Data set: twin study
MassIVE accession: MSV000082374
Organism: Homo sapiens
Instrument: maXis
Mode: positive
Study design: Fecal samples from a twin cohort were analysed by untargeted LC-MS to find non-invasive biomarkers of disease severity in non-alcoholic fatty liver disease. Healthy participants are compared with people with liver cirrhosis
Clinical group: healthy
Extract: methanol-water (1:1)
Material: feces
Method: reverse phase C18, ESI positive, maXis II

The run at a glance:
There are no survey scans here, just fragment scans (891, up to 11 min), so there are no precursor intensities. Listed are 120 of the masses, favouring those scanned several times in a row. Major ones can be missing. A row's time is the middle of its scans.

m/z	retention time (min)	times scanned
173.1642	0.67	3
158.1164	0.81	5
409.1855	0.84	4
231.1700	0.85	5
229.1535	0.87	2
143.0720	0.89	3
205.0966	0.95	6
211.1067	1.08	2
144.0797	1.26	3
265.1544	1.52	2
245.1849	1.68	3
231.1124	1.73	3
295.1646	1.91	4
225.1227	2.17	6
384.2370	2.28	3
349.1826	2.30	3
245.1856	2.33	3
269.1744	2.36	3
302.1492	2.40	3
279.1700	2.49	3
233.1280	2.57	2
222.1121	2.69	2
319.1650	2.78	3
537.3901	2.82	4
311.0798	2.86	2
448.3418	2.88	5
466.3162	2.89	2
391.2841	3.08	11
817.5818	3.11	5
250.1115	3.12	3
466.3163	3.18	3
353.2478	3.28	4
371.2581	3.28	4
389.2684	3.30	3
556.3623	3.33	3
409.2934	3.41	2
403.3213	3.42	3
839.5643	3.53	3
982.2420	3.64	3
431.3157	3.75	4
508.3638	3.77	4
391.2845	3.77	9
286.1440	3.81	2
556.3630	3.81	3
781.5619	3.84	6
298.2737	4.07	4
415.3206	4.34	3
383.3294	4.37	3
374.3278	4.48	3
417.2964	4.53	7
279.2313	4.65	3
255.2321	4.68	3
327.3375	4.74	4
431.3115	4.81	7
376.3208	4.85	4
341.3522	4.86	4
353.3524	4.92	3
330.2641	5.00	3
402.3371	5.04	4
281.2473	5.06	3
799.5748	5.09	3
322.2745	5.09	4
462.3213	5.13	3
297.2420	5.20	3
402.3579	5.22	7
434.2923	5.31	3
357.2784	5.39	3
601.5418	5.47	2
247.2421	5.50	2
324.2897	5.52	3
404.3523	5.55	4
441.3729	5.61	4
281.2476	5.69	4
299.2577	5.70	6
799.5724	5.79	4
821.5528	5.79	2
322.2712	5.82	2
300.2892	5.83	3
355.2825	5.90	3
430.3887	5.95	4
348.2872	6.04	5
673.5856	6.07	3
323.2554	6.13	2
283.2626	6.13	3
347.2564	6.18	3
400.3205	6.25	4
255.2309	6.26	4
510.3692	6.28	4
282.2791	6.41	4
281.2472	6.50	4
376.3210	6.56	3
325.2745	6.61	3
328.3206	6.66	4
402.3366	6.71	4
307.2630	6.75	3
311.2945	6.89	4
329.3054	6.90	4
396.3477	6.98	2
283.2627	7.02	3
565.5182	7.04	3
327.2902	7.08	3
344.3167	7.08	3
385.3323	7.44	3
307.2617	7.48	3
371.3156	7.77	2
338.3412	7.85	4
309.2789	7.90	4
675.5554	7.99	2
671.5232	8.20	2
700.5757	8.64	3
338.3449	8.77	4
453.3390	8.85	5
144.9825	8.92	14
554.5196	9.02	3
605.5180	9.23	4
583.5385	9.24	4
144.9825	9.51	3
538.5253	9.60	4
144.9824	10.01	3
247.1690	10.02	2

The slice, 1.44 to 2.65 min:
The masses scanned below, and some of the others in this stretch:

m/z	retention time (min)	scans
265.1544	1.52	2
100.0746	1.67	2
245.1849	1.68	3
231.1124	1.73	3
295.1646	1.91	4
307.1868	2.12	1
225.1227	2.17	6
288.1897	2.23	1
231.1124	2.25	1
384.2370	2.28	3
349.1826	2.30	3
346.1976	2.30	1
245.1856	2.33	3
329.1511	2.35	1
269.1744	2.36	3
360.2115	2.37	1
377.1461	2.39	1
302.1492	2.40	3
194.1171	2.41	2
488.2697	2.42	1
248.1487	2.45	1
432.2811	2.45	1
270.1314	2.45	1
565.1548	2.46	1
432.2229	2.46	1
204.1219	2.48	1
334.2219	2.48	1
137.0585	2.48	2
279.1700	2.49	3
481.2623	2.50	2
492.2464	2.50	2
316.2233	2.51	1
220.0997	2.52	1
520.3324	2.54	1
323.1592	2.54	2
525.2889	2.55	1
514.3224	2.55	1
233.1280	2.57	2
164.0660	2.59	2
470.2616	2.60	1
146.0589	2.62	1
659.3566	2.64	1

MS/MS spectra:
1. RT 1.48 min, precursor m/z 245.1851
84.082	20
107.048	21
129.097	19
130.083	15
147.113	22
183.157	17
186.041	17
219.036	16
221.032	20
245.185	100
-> Ion formula C12H25N2O3+; adduct and structure open. This scan alone may not settle the call.

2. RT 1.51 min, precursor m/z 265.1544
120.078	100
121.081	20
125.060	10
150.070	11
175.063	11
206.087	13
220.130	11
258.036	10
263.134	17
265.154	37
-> Tentatively Phenylalanylvaline, CC(C)C(NC(=O)C(N)Cc1ccccc1)C(=O)O or a related isomer (C14H20N2O3, [M+H]+). (p = 0.56).
Peak formulas, by exact mass: m/z 125.060 C7H9O2+ | m/z 175.063 C10H9NO2+• | m/z 265.154 C14H21N2O3+ (precursor)
Candidates for C14H20N2O3 [M+H]+, with the chance of each: 0.24 Phenylalanylvaline, CC(C)C(NC(=O)C(N)Cc1ccccc1)C(=O)O | 0.76 other

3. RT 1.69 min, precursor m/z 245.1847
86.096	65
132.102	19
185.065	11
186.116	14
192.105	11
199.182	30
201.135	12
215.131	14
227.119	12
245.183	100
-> Likely formula C12H24N2O3 ([M+H]+, ion C12H25N2O3+).

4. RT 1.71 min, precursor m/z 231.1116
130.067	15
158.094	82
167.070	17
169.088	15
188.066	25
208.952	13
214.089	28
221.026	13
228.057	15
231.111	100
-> Ion formula C13H15N2O2+; adduct and structure open. Much of the strong signal is not assigned to this ion.

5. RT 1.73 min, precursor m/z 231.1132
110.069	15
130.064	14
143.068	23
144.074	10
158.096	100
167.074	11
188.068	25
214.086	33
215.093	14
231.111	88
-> Likely formula C13H14N2O2 ([M+H]+, ion C13H15N2O2+). (p = 0.80).
Peak formulas, by exact mass: m/z 130.064 C9H8N+ | m/z 158.096 C11H12N+ | m/z 214.086 C13H12NO2+ | m/z 215.093 C13H13NO2+• | m/z 231.111 C13H15N2O2+ (precursor)
Candidates for C13H14N2O2 [M+H]+, with the chance of each: 0.14 Tetrahydroharman-3-carboxylic acid, CC1NC(C(=O)O)Cc2c1[nH]c1ccccc21 | 0.86 other

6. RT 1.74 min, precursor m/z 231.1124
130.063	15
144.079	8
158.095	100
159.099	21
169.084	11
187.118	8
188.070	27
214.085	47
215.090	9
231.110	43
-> [M+H]+ of C13H14N2O2, probably Tetrahydroharman-3-carboxylic acid, CC1NC(C(=O)O)Cc2c1[nH]c1ccccc21. This scan alone may not settle the call. (p = 0.77).
Peak formulas, by exact mass: m/z 144.079 C10H10N+ | m/z 158.095 C11H12N+ | m/z 188.070 C11H10NO2+ | m/z 214.085 C13H12NO2+ | m/z 231.110 C13H15N2O2+ (precursor)
Candidates for C13H14N2O2 [M+H]+, with the chance of each: 0.77 Tetrahydroharman-3-carboxylic acid, CC1NC(C(=O)O)Cc2c1[nH]c1ccccc21 | 0.23 other

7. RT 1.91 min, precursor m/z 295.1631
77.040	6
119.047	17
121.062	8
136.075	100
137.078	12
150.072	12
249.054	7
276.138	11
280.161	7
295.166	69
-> Best ion formula, uncertain: C15H23N2O4+. (p = 0.58).
Peak formulas, by exact mass: m/z 119.047 C8H7O+ | m/z 136.075 C8H10NO+ | m/z 295.166 C15H23N2O4+ (precursor)
Candidates for C15H22N2O4 [M+H]+, with the chance of each: 0.05 H-Tyr-Ile-OH, CCC(C)C(NC(=O)C(N)Cc1ccc(O)cc1)C(=O)O | 0.04 CCCCC(NC(=O)C(N)Cc1ccc(O)cc1)C(=O)O | 0.04 H-Tyr-Leu-OH, CC(C)CC(NC(=O)C(N)Cc1ccc(O)cc1)C(=O)O | 0.87 other

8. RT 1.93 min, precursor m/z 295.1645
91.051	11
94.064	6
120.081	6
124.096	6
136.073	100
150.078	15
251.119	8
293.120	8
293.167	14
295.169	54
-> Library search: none. Candidate ion formulas, none certain: C15H23N2O4+, score 0.09. Low-mass fragments fit 120.081 C8H10N+.

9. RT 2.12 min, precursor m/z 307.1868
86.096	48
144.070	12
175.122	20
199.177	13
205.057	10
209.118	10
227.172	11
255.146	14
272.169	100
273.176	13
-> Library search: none. Formula: undetermined. Low-mass fragments fit 86.096 C5H12N+.

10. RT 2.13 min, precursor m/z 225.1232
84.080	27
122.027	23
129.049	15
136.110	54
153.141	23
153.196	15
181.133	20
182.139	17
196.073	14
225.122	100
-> Best ion formula, uncertain: C11H17N2O3+.

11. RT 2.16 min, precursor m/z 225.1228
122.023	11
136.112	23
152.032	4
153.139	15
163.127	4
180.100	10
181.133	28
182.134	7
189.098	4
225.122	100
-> Likely formula C11H16N2O3 ([M+H]+, ion C11H17N2O3+). (p = 0.80).
Peak formulas, by exact mass: m/z 122.023 C6H4NO2+ | m/z 136.112 C9H14N+ | m/z 180.100 C10H14NO2+ | m/z 181.133 C10H17N2O+ | m/z 225.122 C11H17N2O3+ (precursor)

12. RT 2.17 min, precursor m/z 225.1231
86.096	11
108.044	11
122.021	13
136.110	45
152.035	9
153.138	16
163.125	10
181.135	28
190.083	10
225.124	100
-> Best ion formula, uncertain: C11H17N2O3+.

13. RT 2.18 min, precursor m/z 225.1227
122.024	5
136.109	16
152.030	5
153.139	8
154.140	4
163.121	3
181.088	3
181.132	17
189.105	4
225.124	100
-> Likely formula C11H16N2O3 ([M+H]+, ion C11H17N2O3+).

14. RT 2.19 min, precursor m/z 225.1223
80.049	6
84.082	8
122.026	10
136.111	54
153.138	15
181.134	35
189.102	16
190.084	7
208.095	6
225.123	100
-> Likely formula C11H16N2O3 ([M+H]+, ion C11H17N2O3+). (p = 0.76).
Peak formulas, by exact mass: m/z 80.049 C5H6N+ | m/z 136.111 C9H14N+ | m/z 153.138 C9H17N2+ | m/z 181.134 C10H17N2O+ | m/z 189.102 C11H13N2O+ | m/z 190.084 C11H12NO2+ | m/z 208.095 C11H14NO3+ | m/z 225.123 C11H17N2O3+ (precursor)

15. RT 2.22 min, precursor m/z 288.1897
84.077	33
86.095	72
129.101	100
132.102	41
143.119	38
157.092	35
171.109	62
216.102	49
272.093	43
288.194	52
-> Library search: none. Formula: undetermined. Low-mass fragments fit 86.095 C5H12N+.

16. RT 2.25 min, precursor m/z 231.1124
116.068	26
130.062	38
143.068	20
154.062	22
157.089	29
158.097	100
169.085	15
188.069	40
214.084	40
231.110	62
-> Ion formula C13H15N2O2+; adduct and structure open. This scan alone may not settle the call.

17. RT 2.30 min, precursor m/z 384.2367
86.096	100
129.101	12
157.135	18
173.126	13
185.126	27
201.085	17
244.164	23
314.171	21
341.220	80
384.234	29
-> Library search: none. Formula: undetermined. Low-mass fragments fit 86.096 C5H12N+.

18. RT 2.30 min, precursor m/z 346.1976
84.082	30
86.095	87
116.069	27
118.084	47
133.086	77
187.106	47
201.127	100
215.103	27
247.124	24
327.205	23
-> Ion formula C15H28N3O6+; adduct and structure open. This scan alone may not settle the call.

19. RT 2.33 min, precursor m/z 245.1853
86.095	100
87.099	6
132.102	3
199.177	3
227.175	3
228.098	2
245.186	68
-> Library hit: Leucylleucine; C12H24N2O3; [M+H]+; C(C)(C)CC(N)C(=O)NC(CC(C)C)C(=O)O. The spectrum does not separate it from H-Leu-Ile-OH (CCC(C)C(NC(=O)C(N)CC(C)C)C(=O)O).
Peak formulas, by exact mass: m/z 86.095 C5H12N+ | m/z 132.102 C6H14NO2+ | m/z 227.175 C12H23N2O2+ | m/z 245.186 C12H25N2O3+ (precursor)

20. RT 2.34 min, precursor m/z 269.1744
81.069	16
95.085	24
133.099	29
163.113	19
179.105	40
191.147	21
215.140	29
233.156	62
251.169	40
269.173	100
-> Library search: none. Formula: undetermined. Low-mass fragments fit 95.085 C7H11+.

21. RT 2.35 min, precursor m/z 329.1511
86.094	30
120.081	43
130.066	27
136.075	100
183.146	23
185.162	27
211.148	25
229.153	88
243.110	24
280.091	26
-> Ion formula C18H21N2O4+; adduct and structure open. This scan alone may not settle the call.

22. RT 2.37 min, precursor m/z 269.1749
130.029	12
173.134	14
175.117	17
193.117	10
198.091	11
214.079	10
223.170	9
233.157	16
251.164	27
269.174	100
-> Best ion formula, uncertain: C15H25O4+.

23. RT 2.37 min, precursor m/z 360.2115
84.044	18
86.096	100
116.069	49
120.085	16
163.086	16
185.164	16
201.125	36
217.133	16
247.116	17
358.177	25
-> Likely formula C16H29N3O6 ([M+H]+, ion C16H30N3O6+). This scan alone may not settle the call. (p = 0.82).
Peak formulas, by exact mass: m/z 84.044 C4H6NO+ | m/z 86.096 C5H12N+ | m/z 116.069 C5H10NO2+ | m/z 163.086 C9H11N2O+ | m/z 185.164 C10H21N2O+ | m/z 201.125 C14H17O+ | m/z 217.133 C13H17N2O+ | m/z 247.116 C11H19O6+
Candidates for C16H29N3O6 [M+H]+, with the chance of each: 0.06 Asp-Leu-Ile, CCC(C)C(NC(=O)C(CC(C)C)NC(=O)C(N)CC(=O)O)C(=O)O | 0.06 Asp-Ile-Ile, CCC(C)C(NC(=O)C(NC(=O)C(N)CC(=O)O)C(C)CC)C(=O)O | 0.04 Asp-Leu-Leu, CC(C)CC(NC(=O)C(CC(C)C)NC(=O)C(N)CC(=O)O)C(=O)O | 0.03 Asp-Ile-Leu, CCC(C)C(NC(=O)C(N)CC(=O)O)C(=O)NC(CC(C)C)C(=O)O | 0.81 other

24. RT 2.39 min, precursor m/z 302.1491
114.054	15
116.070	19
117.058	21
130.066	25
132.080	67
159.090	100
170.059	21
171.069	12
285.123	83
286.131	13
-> Likely trp-pro, NC(Cc1c[nH]c2ccccc12)C(=O)N1CCCC1C(=O)O or a close isomer (C16H19N3O3, [M+H]+). (p = 0.78).
Peak formulas, by exact mass: m/z 114.054 C5H8NO2+ | m/z 116.070 C5H10NO2+ | m/z 132.080 C9H10N+ | m/z 159.090 C10H11N2+ | m/z 170.059 C11H8NO+ | m/z 285.123 C16H17N2O3+ | m/z 286.131 C16H18N2O3+•

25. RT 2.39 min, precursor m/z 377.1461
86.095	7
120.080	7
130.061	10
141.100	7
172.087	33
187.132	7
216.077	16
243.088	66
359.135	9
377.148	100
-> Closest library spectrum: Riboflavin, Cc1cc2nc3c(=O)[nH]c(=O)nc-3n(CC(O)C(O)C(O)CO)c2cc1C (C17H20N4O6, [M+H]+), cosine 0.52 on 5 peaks; too weak to name it. Formula: undetermined. Mass differences fit H2O to 359.135. Low-mass fragments fit 120.080 C8H10N+, 86.095 C5H12N+.

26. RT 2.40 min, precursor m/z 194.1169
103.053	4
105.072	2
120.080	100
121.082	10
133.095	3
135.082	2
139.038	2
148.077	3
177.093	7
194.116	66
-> [M+H]+ of C11H15NO2; best candidate, uncertain: Ethyl L-phenylalanate, CCOC(=O)C(N)Cc1ccccc1. This scan alone may not settle the call. (p = 0.58).
Peak formulas, by exact mass: m/z 103.053 C8H7+ | m/z 120.080 C8H10N+ | m/z 194.116 C11H16NO2+ (precursor)
Candidates for C11H15NO2 [M+H]+, with the chance of each: 0.58 Ethyl L-phenylalanate, CCOC(=O)C(N)Cc1ccccc1 | 0.42 other

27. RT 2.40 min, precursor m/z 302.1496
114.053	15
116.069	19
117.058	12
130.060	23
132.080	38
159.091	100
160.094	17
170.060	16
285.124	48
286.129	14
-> Likely trp-pro, NC(Cc1c[nH]c2ccccc12)C(=O)N1CCCC1C(=O)O or a close isomer (C16H19N3O3, [M+H]+). (p = 0.88).
Peak formulas, by exact mass: m/z 116.069 C5H10NO2+ | m/z 117.058 C8H7N+• | m/z 130.060 C4H8N3O2+ | m/z 132.080 C9H10N+ | m/z 159.091 C10H11N2+ | m/z 170.060 C11H8NO+

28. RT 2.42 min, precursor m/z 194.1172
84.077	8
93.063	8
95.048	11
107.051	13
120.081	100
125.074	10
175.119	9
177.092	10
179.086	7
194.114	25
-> [M+H]+ of C11H15NO2; best candidate, uncertain: Ethyl L-phenylalanate, CCOC(=O)C(N)Cc1ccccc1. This scan alone may not settle the call. (p = 0.58).
Peak formulas, by exact mass: m/z 95.048 C6H7O+ | m/z 120.081 C8H10N+
Candidates for C11H15NO2 [M+H]+, with the chance of each: 0.58 Ethyl L-phenylalanate, CCOC(=O)C(N)Cc1ccccc1 | 0.42 other

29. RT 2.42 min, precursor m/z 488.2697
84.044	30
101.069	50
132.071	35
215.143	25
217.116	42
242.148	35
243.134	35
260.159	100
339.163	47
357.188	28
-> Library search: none. Formula: undetermined. Low-mass fragments fit 84.044 C4H6NO+.

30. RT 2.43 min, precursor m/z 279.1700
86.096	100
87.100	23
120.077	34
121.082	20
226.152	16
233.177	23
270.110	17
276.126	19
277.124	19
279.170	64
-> Likely formula C15H22N2O3 ([M+H]+, ion C15H23N2O3+).

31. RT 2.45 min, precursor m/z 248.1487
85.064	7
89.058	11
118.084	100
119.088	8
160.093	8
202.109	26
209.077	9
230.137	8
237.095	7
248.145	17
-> Best ion formula, uncertain: C11H22NO5+. This scan alone may not settle the call.

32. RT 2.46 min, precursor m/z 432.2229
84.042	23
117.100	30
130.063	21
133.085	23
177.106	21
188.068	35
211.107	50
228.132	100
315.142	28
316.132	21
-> Best ion formula, uncertain: C21H30N5O5+. (p = 0.52).
Peak formulas, by exact mass: m/z 211.107 C10H15N2O3+ | m/z 228.132 C10H18N3O3+ | m/z 315.142 C16H19N4O3+ | m/z 316.132 C19H16N4O+•

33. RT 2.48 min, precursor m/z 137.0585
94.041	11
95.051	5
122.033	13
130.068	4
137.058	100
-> Best ion formula, uncertain: C8H9O2+. May be an in-source fragment.

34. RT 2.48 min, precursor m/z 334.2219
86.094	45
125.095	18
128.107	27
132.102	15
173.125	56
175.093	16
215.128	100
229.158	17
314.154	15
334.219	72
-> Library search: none. Formula: undetermined. Low-mass fragments fit 132.102 C6H14NO2+.

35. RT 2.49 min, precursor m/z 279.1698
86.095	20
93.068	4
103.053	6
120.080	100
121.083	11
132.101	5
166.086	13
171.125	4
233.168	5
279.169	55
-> Tentatively H-Phe-Leu-OH, CC(C)CC(NC(=O)C(N)Cc1ccccc1)C(=O)O or a related isomer (C15H22N2O3, [M+H]+). (p = 0.54).
Peak formulas, by exact mass: m/z 86.095 C5H12N+ | m/z 103.053 C8H7+ | m/z 120.080 C8H10N+ | m/z 132.101 C6H14NO2+ | m/z 166.086 C9H12NO2+ | m/z 279.169 C15H23N2O3+ (precursor)

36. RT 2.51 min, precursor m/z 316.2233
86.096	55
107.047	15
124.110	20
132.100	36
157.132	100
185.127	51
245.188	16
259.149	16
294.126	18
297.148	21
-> Likely formula C15H29N3O4 ([M+H]+, ion C15H30N3O4+). This scan alone may not settle the call. (p = 0.72).
Peak formulas, by exact mass: m/z 86.096 C5H12N+ | m/z 107.047 C5H5N3+• | m/z 124.110 C8H14N+ | m/z 157.132 C8H17N2O+ | m/z 185.127 C9H17N2O2+ | m/z 245.188 C15H23N3+•
Candidates for C15H29N3O4 [M+H]+, with the chance of each: 0.08 Ile-Ala-Ile, CCC(C)C(N)C(=O)NC(C)C(=O)NC(C(=O)O)C(C)CC | 0.05 Ala-Ile-Ile, CCC(C)C(NC(=O)C(NC(=O)C(C)N)C(C)CC)C(=O)O | 0.05 Ala-Leu-Leu, CC(C)CC(NC(=O)C(CC(C)C)NC(=O)C(C)N)C(=O)O | 0.04 Ala-Leu-Ile, CCC(C)C(NC(=O)C(CC(C)C)NC(=O)C(C)N)C(=O)O | 0.04 Leu-Ala-Leu, CC(C)CC(N)C(=O)NC(C)C(=O)NC(CC(C)C)C(=O)O | 0.74 other

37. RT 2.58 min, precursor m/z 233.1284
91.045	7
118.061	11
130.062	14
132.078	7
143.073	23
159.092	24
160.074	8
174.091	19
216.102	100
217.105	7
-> [M+H]+ of C13H16N2O2, probably Tryptophan ethyl ester, CCOC(=O)C(N)Cc1c[nH]c2ccccc12. (p = 0.80).
Peak formulas, by exact mass: m/z 143.073 C10H9N+• | m/z 159.092 C10H11N2+ tryptophan immonium | m/z 160.074 C10H10NO+ | m/z 174.091 C11H12NO+ | m/z 216.102 C13H14NO2+
Candidates for C13H16N2O2 [M+H]+, with the chance of each: 0.80 Tryptophan ethyl ester, CCOC(=O)C(N)Cc1c[nH]c2ccccc12 | 0.20 other

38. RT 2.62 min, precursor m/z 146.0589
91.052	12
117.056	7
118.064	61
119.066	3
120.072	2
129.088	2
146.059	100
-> Ion formula C9H8NO+; adduct and structure open. (p = 1.00).
Peak formulas, by exact mass: m/z 117.056 C8H7N+• | m/z 118.064 C8H8N+ | m/z 146.059 C9H8NO+ (precursor)

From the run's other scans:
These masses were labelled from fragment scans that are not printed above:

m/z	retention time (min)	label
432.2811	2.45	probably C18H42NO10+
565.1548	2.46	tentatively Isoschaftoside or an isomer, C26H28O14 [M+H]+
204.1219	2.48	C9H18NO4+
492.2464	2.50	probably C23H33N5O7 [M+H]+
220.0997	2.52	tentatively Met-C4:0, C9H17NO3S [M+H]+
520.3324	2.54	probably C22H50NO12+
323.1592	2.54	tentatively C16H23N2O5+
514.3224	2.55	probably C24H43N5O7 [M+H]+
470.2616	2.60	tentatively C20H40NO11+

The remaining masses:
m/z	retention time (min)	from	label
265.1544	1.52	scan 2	tentatively Phenylalanylvaline or an isomer, C14H20N2O3 [M+H]+
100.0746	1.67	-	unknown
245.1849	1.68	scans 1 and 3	probably C12H24N2O3 [M+H]+
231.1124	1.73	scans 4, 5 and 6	likely Tetrahydroharman-3-carboxylic acid, C13H14N2O2 [M+H]+
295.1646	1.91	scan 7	tentatively C15H23N2O4+
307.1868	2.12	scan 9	unknown
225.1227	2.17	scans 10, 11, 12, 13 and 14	probably C11H16N2O3 [M+H]+
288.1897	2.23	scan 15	unknown
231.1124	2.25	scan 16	probably C13H15N2O2+
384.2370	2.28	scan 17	unknown
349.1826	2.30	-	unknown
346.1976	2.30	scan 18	probably C15H28N3O6+
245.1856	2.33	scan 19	putatively Leucylleucine or an isomer, C12H24N2O3 [M+H]+
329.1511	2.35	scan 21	probably C18H21N2O4+
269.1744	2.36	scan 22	tentatively C15H25O4+
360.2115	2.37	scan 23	probably C16H29N3O6 [M+H]+
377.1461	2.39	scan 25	unknown
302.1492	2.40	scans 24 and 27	likely trp-pro or an isomer, C16H19N3O3 [M+H]+
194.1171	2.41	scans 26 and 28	tentatively Ethyl L-phenylalanate, C11H15NO2 [M+H]+
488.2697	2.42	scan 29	unknown
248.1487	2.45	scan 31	tentatively C11H22NO5+
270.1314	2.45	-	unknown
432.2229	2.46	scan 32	tentatively C21H30N5O5+
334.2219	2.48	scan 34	unknown
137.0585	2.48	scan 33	tentatively C8H9O2+
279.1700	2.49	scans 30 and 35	tentatively H-Phe-Leu-OH or an isomer, C15H22N2O3 [M+H]+
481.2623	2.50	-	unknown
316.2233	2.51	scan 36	probably C15H29N3O4 [M+H]+
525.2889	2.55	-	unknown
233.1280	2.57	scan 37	likely Tryptophan ethyl ester, C13H16N2O2 [M+H]+
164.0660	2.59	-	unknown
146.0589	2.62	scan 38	C9H8NO+
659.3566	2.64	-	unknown